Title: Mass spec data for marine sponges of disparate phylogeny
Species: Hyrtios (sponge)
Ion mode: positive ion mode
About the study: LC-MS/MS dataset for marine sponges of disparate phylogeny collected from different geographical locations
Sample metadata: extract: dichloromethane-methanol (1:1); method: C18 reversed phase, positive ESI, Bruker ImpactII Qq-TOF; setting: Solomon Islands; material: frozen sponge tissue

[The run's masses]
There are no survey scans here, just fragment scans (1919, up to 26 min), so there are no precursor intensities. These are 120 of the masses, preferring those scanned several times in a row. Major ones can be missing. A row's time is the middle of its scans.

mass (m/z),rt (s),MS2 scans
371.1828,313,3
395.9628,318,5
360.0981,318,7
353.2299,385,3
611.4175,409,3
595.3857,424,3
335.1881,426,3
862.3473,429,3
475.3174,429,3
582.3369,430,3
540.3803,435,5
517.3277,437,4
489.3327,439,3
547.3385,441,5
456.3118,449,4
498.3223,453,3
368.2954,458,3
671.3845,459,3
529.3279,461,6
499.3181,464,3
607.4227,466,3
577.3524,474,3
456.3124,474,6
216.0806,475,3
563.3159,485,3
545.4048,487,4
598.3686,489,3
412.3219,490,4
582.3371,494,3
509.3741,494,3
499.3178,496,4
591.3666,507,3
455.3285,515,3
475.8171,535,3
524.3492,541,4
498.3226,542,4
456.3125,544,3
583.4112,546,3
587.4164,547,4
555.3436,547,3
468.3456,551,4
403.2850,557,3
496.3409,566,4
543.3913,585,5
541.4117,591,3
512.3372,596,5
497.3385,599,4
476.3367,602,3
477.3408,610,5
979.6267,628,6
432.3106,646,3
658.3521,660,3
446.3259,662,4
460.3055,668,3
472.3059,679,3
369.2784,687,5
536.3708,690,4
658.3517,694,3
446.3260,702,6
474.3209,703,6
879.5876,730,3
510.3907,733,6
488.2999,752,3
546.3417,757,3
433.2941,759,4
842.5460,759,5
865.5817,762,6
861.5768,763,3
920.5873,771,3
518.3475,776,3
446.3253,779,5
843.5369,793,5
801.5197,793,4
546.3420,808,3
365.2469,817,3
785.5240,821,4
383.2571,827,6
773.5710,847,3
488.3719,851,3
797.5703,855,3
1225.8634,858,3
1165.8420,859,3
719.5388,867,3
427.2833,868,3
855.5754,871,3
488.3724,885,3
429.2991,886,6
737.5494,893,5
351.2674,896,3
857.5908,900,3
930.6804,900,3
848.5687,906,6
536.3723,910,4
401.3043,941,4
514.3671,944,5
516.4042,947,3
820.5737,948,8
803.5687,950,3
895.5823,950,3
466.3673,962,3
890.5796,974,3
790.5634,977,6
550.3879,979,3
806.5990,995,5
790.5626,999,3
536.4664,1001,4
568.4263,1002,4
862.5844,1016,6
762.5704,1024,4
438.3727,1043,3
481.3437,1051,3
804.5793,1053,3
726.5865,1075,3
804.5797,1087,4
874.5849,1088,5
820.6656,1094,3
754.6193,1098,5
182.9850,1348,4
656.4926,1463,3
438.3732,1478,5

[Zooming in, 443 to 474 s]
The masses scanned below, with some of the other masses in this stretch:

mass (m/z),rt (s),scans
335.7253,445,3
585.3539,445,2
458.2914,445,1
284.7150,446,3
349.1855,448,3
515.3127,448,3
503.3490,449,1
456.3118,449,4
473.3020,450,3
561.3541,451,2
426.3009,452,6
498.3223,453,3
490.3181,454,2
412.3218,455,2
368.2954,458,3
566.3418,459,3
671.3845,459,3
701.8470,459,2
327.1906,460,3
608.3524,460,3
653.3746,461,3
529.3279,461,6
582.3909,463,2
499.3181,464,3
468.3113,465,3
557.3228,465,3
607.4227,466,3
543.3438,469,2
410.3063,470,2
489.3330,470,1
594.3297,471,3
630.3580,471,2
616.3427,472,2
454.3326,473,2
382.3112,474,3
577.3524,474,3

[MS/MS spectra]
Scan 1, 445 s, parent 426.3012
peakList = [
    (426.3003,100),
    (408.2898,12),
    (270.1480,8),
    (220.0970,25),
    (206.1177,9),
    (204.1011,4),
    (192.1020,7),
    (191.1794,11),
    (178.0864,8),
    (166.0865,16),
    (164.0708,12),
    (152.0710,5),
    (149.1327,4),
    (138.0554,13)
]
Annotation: Ion formula C27H40NO3+; adduct and structure open. Confidence 0.99.
Annotated peaks: 426.3003: precursor | 408.2898: C27H38NO2+ | 270.1480: C17H20NO2+ | 220.0970: C12H14NO3+ | 206.1177: C12H16NO2+ | 204.1011: C12H14NO2+ | 192.1020: C11H14NO2+ | 178.0864: C10H12NO2+ | 166.0865: C9H12NO2+ | 164.0708: C9H10NO2+ | 152.0710: C8H10NO2+ | 149.1327: C11H17+ | 138.0554: C7H8NO2+

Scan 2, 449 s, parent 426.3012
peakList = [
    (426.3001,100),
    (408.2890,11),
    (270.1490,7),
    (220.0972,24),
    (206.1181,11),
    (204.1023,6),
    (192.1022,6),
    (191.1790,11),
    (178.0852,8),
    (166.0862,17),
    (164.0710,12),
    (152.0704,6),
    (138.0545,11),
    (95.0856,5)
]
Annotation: Ion formula C27H40NO3+; adduct and structure open. Confidence 0.99.
Annotated peaks: 426.3001: precursor | 408.2890: C27H38NO2+ | 270.1490: C17H20NO2+ | 220.0972: C12H14NO3+ | 206.1181: C12H16NO2+ | 204.1023: C12H14NO2+ | 192.1022: C11H14NO2+ | 178.0852: C10H12NO2+ | 166.0862: C9H12NO2+ | 164.0710: C9H10NO2+ | 152.0704: C8H10NO2+ | 138.0545: C7H8NO2+ | 95.0856: C7H11+

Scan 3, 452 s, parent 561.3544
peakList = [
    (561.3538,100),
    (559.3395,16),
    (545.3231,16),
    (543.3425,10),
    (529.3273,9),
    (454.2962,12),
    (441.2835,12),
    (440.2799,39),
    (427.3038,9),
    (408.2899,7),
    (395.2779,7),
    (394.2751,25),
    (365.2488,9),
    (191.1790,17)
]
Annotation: Neutral losses: H2O to 543.3425, CH4O to 529.3273. No formula scored well. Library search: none.

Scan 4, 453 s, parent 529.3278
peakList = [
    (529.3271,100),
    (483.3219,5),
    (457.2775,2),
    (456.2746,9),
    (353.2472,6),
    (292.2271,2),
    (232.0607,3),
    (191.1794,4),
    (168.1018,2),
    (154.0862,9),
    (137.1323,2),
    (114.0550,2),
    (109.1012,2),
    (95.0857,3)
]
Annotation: Ion C30H45N2O6+, likely [M+H]+ of C30H44N2O6; structure open. Confidence 0.93.
Annotated peaks: 529.3271: precursor | 483.3219: C29H43N2O4+ | 456.2746: C27H38NO5+ | 353.2472: C24H33O2+ | 292.2271: C18H30NO2+ | 232.0607: C12H10NO4+ | 168.1018: C9H14NO2+ | 154.0862: C8H12NO2+ | 137.1323: C10H17+ | 114.0550: C5H8NO2+ | 109.1012: C8H13+ | 95.0857: C7H11+

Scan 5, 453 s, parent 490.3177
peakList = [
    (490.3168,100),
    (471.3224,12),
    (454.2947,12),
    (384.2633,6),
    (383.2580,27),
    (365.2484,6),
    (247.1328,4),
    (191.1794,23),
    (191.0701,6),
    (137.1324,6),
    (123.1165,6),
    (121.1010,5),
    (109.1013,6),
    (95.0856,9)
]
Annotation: Neutral losses: 2 H2O to 454.2947. Low-mass fragments fit 137.1324 C10H17+, 123.1165 C9H15+, 121.1010 C9H13+, 109.1013 C8H13+, 95.0856 C7H11+. No formula scored well. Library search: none.

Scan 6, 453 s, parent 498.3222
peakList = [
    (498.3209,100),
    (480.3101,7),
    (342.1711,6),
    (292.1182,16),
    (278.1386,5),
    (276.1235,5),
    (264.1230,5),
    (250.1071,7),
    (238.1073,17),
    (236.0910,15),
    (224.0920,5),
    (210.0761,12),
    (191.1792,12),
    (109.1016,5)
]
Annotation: Ion formula probably C30H44NO5+. Confidence 0.67.
Annotated peaks: 498.3209: precursor | 480.3101: C30H42NO4+ | 342.1711: C20H24NO4+ | 292.1182: C15H18NO5+ | 278.1386: C15H20NO4+ | 276.1235: C15H18NO4+ | 264.1230: C14H18NO4+ | 250.1071: C13H16NO4+ | 238.1073: C12H16NO4+ | 236.0910: C12H14NO4+ | 224.0920: C11H14NO4+ | 210.0761: C10H12NO4+ | 109.1016: C8H13+

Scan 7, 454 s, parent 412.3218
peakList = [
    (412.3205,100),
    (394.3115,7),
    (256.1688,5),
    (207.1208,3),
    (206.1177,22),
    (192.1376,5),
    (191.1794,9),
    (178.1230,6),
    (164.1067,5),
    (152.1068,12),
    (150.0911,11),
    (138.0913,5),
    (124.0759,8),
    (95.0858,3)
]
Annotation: Ion formula C27H42NO2+; adduct and structure open. Confidence 1.00.
Annotated peaks: 412.3205: precursor | 394.3115: C27H40NO+ | 256.1688: C17H22NO+ | 206.1177: C12H16NO2+ | 192.1376: C12H18NO+ | 178.1230: C11H16NO+ | 164.1067: C10H14NO+ | 152.1068: C9H14NO+ | 150.0911: C9H12NO+ | 138.0913: C8H12NO+ | 124.0759: C7H10NO+ | 95.0858: C7H11+

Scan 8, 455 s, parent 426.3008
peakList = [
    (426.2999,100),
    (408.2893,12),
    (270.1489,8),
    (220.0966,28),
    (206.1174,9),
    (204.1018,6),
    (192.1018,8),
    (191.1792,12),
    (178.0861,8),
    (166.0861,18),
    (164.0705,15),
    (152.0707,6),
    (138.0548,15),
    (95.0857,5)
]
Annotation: Ion formula C27H40NO3+; adduct and structure open. Confidence 0.99.
Annotated peaks: 426.2999: precursor | 408.2893: C27H38NO2+ | 270.1489: C17H20NO2+ | 220.0966: C12H14NO3+ | 206.1174: C12H16NO2+ | 204.1018: C12H14NO2+ | 192.1018: C11H14NO2+ | 178.0861: C10H12NO2+ | 166.0861: C9H12NO2+ | 164.0705: C9H10NO2+ | 152.0707: C8H10NO2+ | 138.0548: C7H8NO2+ | 95.0857: C7H11+

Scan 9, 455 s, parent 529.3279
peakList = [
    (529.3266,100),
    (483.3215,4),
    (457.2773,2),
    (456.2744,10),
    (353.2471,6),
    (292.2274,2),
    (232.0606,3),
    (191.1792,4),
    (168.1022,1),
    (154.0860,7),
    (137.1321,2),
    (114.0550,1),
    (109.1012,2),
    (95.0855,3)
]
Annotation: Ion C30H45N2O6+, likely [M+H]+ of C30H44N2O6; structure open. Confidence 0.93.
Annotated peaks: 529.3266: precursor | 483.3215: C29H43N2O4+ | 456.2744: C27H38NO5+ | 353.2471: C24H33O2+ | 292.2274: C18H30NO2+ | 232.0606: C12H10NO4+ | 168.1022: C9H14NO2+ | 154.0860: C8H12NO2+ | 137.1321: C10H17+ | 114.0550: C5H8NO2+ | 109.1012: C8H13+ | 95.0855: C7H11+

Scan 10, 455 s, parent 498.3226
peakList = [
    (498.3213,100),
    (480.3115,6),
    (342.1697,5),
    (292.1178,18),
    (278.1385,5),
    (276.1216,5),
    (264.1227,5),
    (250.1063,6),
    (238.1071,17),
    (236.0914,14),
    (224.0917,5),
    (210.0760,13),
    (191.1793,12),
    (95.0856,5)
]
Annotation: Ion formula probably C30H44NO5+. Confidence 0.67.
Annotated peaks: 498.3213: precursor | 480.3115: C30H42NO4+ | 342.1697: C20H24NO4+ | 292.1178: C15H18NO5+ | 278.1385: C15H20NO4+ | 276.1216: C15H18NO4+ | 264.1227: C14H18NO4+ | 250.1063: C13H16NO4+ | 238.1071: C12H16NO4+ | 236.0914: C12H14NO4+ | 224.0917: C11H14NO4+ | 210.0760: C10H12NO4+ | 95.0856: C7H11+

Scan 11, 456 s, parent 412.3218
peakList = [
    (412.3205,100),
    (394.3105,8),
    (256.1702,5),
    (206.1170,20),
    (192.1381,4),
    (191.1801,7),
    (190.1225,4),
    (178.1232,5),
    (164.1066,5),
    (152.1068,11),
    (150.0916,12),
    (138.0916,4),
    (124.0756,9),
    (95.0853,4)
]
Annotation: Ion formula C27H42NO2+; adduct and structure open. Confidence 1.00.
Annotated peaks: 412.3205: precursor | 394.3105: C27H40NO+ | 256.1702: C17H22NO+ | 206.1170: C12H16NO2+ | 192.1381: C12H18NO+ | 190.1225: C12H16NO+ | 178.1232: C11H16NO+ | 164.1066: C10H14NO+ | 152.1068: C9H14NO+ | 150.0916: C9H12NO+ | 138.0916: C8H12NO+ | 124.0756: C7H10NO+ | 95.0853: C7H11+

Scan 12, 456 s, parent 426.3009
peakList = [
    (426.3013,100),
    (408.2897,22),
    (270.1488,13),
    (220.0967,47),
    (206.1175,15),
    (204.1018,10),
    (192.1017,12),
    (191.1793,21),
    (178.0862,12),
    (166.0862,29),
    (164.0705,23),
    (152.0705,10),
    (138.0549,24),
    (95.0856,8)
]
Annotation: Ion formula C27H40NO3+; adduct and structure open. Confidence 0.99.
Annotated peaks: 426.3013: precursor | 408.2897: C27H38NO2+ | 270.1488: C17H20NO2+ | 220.0967: C12H14NO3+ | 206.1175: C12H16NO2+ | 204.1018: C12H14NO2+ | 192.1017: C11H14NO2+ | 178.0862: C10H12NO2+ | 166.0862: C9H12NO2+ | 164.0705: C9H10NO2+ | 152.0705: C8H10NO2+ | 138.0549: C7H8NO2+ | 95.0856: C7H11+

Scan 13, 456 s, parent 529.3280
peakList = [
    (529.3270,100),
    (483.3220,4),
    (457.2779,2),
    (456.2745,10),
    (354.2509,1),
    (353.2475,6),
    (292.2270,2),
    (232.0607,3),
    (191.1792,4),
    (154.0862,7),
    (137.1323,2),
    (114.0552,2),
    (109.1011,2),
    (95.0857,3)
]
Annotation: Ion C30H45N2O6+, likely [M+H]+ of C30H44N2O6; structure open. Confidence 0.93.
Annotated peaks: 529.3270: precursor | 483.3220: C29H43N2O4+ | 456.2745: C27H38NO5+ | 353.2475: C24H33O2+ | 292.2270: C18H30NO2+ | 232.0607: C12H10NO4+ | 154.0862: C8H12NO2+ | 137.1323: C10H17+ | 114.0552: C5H8NO2+ | 109.1011: C8H13+ | 95.0857: C7H11+

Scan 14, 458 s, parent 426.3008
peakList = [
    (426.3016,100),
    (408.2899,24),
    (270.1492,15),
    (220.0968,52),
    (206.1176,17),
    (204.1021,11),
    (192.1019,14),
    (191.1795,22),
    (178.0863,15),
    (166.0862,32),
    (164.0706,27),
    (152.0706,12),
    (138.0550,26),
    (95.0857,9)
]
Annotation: Ion formula C27H40NO3+; adduct and structure open. Confidence 0.99.
Annotated peaks: 426.3016: precursor | 408.2899: C27H38NO2+ | 270.1492: C17H20NO2+ | 220.0968: C12H14NO3+ | 206.1176: C12H16NO2+ | 204.1021: C12H14NO2+ | 192.1019: C11H14NO2+ | 178.0863: C10H12NO2+ | 166.0862: C9H12NO2+ | 164.0706: C9H10NO2+ | 152.0706: C8H10NO2+ | 138.0550: C7H8NO2+ | 95.0857: C7H11+

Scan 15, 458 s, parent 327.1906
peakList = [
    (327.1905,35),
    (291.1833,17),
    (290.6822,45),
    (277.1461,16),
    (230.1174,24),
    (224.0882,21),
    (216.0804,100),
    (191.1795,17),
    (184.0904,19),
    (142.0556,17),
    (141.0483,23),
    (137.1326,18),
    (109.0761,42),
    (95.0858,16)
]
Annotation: Low-mass fragments fit 137.1326 C10H17+, 109.0761 C6H9N2+, 95.0858 C7H11+. No formula scored well. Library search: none.

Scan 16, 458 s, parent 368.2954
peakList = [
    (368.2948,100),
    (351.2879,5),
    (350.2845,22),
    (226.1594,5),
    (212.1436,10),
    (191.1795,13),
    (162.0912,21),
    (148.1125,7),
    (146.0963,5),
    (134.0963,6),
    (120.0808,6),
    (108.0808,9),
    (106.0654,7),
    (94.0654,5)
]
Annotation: Ion C25H38NO+, likely [M+H]+ of C25H37NO; structure open. Confidence 0.85.
Annotated peaks: 368.2948: precursor | 350.2845: C25H36N+ | 226.1594: C16H20N+ | 212.1436: C15H18N+ | 162.0912: C10H12NO+ | 148.1125: C10H14N+ | 146.0963: C10H12N+ | 134.0963: C9H12N+ | 120.0808: C8H10N+ | 108.0808: C7H10N+ | 106.0654: C7H8N+ | 94.0654: C6H8N+
Chance of each structure for C25H37NO [M+H]+: CC1(C)CCCC2(C)C1CCC1(C)C3CCc4c[nH]cc4C3(C)C(=O)CC21 (in silico), p=0.13 | not listed, p=0.87

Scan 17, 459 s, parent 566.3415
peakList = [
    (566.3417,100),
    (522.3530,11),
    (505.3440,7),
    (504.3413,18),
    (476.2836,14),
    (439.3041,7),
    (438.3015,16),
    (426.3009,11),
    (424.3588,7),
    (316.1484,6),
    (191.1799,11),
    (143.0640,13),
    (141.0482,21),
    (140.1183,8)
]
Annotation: Neutral losses: CO2 to 522.3530. No formula scored well. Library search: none.

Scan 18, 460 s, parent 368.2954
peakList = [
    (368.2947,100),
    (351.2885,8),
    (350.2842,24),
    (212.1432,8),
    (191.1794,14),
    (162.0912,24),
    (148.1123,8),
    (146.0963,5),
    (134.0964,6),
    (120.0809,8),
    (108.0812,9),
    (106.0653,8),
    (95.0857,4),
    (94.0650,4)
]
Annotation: Ion C25H38NO+, likely [M+H]+ of C25H37NO; structure open. Confidence 0.85.
Annotated peaks: 368.2947: precursor | 350.2842: C25H36N+ | 212.1432: C15H18N+ | 162.0912: C10H12NO+ | 148.1123: C10H14N+ | 146.0963: C10H12N+ | 134.0964: C9H12N+ | 120.0809: C8H10N+ | 108.0812: C7H10N+ | 106.0653: C7H8N+ | 95.0857: C7H11+ | 94.0650: C6H8N+
Chance of each structure for C25H37NO [M+H]+: CC1(C)CCCC2(C)C1CCC1(C)C3CCc4c[nH]cc4C3(C)C(=O)CC21 (in silico), p=0.13 | not listed, p=0.87

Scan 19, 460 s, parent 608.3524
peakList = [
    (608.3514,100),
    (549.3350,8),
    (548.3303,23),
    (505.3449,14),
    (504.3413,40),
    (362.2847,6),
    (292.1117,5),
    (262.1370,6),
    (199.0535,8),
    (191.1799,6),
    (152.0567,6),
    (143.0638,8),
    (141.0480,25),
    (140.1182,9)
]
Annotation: Neutral losses: C2H4O2 to 548.3303. No formula scored well. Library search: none.

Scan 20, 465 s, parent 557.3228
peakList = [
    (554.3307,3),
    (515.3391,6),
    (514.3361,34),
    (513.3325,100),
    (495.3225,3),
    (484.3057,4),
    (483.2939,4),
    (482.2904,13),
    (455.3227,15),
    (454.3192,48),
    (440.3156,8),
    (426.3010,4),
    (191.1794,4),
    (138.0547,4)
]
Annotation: Neutral losses: CO2 to 513.3325, C2H5NO2 to 482.2904. No formula scored well. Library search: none.

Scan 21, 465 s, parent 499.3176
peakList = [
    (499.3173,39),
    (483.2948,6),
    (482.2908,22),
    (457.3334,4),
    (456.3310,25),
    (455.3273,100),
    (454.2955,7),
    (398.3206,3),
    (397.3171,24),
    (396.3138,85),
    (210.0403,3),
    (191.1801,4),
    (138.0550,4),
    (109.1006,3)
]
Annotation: Neutral losses: NH3 to 482.2908, CO2 to 455.3273. Candidate ion formulas, none certain: C29H43N2O5+ 0.32; C26H47N2O5S+ 0.24. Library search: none.

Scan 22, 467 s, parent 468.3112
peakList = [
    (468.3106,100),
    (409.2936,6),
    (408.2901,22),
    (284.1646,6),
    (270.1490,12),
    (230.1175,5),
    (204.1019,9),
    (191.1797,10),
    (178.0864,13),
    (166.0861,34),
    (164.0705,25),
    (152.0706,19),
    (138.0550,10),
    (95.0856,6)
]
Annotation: Ion C29H42NO4+, likely [M+H]+ of C29H41NO4; structure open. Confidence 0.76.
Annotated peaks: 468.3106: precursor | 408.2901: C27H38NO2+ | 284.1646: C18H22NO2+ | 270.1490: C17H20NO2+ | 230.1175: C14H16NO2+ | 204.1019: C12H14NO2+ | 178.0864: C10H12NO2+ | 166.0861: C9H12NO2+ | 164.0705: C9H10NO2+ | 152.0706: C8H10NO2+ | 138.0550: C7H8NO2+ | 95.0856: C7H11+

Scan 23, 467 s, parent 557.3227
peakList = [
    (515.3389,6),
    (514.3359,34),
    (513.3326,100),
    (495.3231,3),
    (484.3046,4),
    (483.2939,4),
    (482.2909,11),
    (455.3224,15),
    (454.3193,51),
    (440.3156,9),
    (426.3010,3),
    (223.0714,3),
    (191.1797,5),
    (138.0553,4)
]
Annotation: Neutral losses: CO2 to 513.3326, C2H5NO2 to 482.2909. No formula scored well. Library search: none.

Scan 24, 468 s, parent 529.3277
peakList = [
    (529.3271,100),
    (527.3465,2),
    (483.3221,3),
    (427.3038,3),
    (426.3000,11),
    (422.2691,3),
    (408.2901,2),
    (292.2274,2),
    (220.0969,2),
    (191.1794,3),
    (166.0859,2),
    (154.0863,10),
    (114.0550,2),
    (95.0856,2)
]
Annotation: Ion C30H45N2O6+, likely [M+H]+ of C30H44N2O6; structure open. A better scan would help confirm this. Confidence 0.75.
Annotated peaks: 529.3271: precursor | 483.3221: C29H43N2O4+ | 426.3000: C27H40NO3+ | 422.2691: C27H36NO3+ | 408.2901: C27H38NO2+ | 292.2274: C18H30NO2+ | 220.0969: C12H14NO3+ | 166.0859: C9H12NO2+ | 154.0863: C8H12NO2+ | 114.0550: C5H8NO2+ | 95.0856: C7H11+

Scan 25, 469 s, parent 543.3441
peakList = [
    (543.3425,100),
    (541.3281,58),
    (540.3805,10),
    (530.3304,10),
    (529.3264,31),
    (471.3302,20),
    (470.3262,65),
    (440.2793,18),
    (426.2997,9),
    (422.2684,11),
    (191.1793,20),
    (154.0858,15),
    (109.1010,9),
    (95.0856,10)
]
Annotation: Candidate ion formulas, none certain: C31H47N2O6+ 0.51. Top candidate: [M+H]+ of C31H46N2O6. Assuming C31H47N2O6+: assigned product ions: 529.3264 C30H45N2O6+, 470.3262 C29H44NO4+, 440.2793 C27H38NO4+, 426.2997 C27H40NO3+, 422.2684 C27H36NO3+, 154.0858 C8H12NO2+, 109.1010 C8H13+, 95.0856 C7H11+. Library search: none.

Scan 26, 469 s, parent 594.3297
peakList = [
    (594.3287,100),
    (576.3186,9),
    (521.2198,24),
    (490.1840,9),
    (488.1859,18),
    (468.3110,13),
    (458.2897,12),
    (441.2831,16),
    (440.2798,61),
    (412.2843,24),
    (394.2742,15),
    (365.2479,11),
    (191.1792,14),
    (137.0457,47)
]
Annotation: Neutral losses: H2O to 576.3186. No formula scored well. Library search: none.

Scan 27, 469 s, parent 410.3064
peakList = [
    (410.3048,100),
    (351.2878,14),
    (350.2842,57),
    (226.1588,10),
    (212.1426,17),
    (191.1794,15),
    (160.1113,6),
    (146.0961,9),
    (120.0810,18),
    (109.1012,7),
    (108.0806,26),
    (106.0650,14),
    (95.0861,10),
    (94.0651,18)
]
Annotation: Ion C27H40NO2+, likely [M+H]+ of C27H39NO2; structure open. Confidence 0.83.
Annotated peaks: 410.3048: precursor | 350.2842: C25H36N+ | 226.1588: C16H20N+ | 212.1426: C15H18N+ | 160.1113: C11H14N+ | 146.0961: C10H12N+ | 120.0810: C8H10N+ | 109.1012: C8H13+ | 108.0806: C7H10N+ | 106.0650: C7H8N+ | 95.0861: C7H11+ | 94.0651: C6H8N+
Chance of each structure for C27H39NO2 [M+H]+: CC(=O)OC1CC2C3(C)CCCC(C)(C)C3CCC2(C)C2C=Cc3c[nH]cc3C12C (in silico), p=0.14 | not listed, p=0.86

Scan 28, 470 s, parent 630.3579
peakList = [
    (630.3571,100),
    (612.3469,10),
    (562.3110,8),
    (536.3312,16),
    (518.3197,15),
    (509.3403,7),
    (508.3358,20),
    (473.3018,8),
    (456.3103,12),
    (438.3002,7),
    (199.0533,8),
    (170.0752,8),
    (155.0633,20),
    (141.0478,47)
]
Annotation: Neutral losses: H2O to 612.3469. No formula scored well. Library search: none.

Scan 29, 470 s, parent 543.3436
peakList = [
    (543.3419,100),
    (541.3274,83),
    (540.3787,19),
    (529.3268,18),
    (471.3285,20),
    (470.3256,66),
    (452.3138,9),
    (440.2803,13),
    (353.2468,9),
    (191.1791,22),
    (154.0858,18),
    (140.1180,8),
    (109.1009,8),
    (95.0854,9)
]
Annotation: Low-mass fragments fit 109.1009 C8H13+, 95.0854 C7H11+. No formula scored well. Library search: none.

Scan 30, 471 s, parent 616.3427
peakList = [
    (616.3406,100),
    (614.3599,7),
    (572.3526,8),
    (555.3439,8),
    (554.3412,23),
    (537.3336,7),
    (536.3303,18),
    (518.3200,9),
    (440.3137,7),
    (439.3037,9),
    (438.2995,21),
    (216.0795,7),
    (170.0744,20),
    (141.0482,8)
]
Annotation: Neutral losses: CO2 to 572.3526. No formula scored well. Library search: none.

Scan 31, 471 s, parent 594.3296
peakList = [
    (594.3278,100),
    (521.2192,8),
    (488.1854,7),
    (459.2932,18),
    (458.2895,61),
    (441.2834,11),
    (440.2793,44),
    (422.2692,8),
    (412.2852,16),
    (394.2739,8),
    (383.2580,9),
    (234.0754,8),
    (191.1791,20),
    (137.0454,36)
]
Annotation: No formula scored well. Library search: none.

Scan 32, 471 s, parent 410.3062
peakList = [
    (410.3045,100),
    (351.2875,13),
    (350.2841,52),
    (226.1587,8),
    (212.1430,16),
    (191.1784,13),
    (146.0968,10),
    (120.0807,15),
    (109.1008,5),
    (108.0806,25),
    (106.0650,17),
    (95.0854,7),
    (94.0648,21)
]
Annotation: Ion C27H40NO2+, likely [M+H]+ of C27H39NO2; structure open. Confidence 0.83.
Annotated peaks: 410.3045: precursor | 350.2841: C25H36N+ | 226.1587: C16H20N+ | 212.1430: C15H18N+ | 146.0968: C10H12N+ | 120.0807: C8H10N+ | 109.1008: C8H13+ | 108.0806: C7H10N+ | 106.0650: C7H8N+ | 95.0854: C7H11+ | 94.0648: C6H8N+
Chance of each structure for C27H39NO2 [M+H]+: CC(=O)OC1CC2C3(C)CCCC(C)(C)C3CCC2(C)C2C=Cc3c[nH]cc3C12C (in silico), p=0.14 | not listed, p=0.86

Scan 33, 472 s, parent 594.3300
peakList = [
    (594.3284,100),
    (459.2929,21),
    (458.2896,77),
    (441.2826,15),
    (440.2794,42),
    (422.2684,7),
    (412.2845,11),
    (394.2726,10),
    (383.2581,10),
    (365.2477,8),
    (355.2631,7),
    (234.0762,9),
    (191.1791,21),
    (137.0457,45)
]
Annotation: No formula scored well. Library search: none.

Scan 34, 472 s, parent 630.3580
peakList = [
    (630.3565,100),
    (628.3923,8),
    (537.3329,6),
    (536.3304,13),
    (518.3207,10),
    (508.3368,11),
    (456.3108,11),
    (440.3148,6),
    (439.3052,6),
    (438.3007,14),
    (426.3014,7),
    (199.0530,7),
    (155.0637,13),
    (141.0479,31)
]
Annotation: No formula scored well. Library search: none.

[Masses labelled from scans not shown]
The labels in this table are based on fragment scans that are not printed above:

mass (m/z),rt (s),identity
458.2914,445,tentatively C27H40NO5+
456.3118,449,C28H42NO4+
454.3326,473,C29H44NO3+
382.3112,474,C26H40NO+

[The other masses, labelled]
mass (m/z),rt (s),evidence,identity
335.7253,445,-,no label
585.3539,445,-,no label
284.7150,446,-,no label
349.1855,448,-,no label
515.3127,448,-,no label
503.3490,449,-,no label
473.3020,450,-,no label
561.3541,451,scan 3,no label
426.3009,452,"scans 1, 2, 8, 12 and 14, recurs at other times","C27H40NO3+ (perhaps background, or a peak's tail)"
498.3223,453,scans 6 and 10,tentatively C30H44NO5+
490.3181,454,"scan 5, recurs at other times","no label (perhaps background, or a peak's tail)"
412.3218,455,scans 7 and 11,C27H42NO2+
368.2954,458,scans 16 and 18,probably C25H37NO [M+H]+
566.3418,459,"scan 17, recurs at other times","no label (perhaps background, or a peak's tail)"
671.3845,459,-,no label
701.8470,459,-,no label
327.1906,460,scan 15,no label
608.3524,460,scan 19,no label
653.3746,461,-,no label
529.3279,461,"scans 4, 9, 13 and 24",probably C30H44N2O6 [M+H]+
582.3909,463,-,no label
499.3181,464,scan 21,no label
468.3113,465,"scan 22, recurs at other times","probably C29H41NO4 [M+H]+ (perhaps background, or a peak's tail)"
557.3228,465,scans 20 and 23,no label
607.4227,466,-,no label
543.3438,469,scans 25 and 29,no label
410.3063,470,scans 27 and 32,probably C27H39NO2 [M+H]+
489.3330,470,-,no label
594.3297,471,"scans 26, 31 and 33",no label
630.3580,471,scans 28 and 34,no label
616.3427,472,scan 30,no label
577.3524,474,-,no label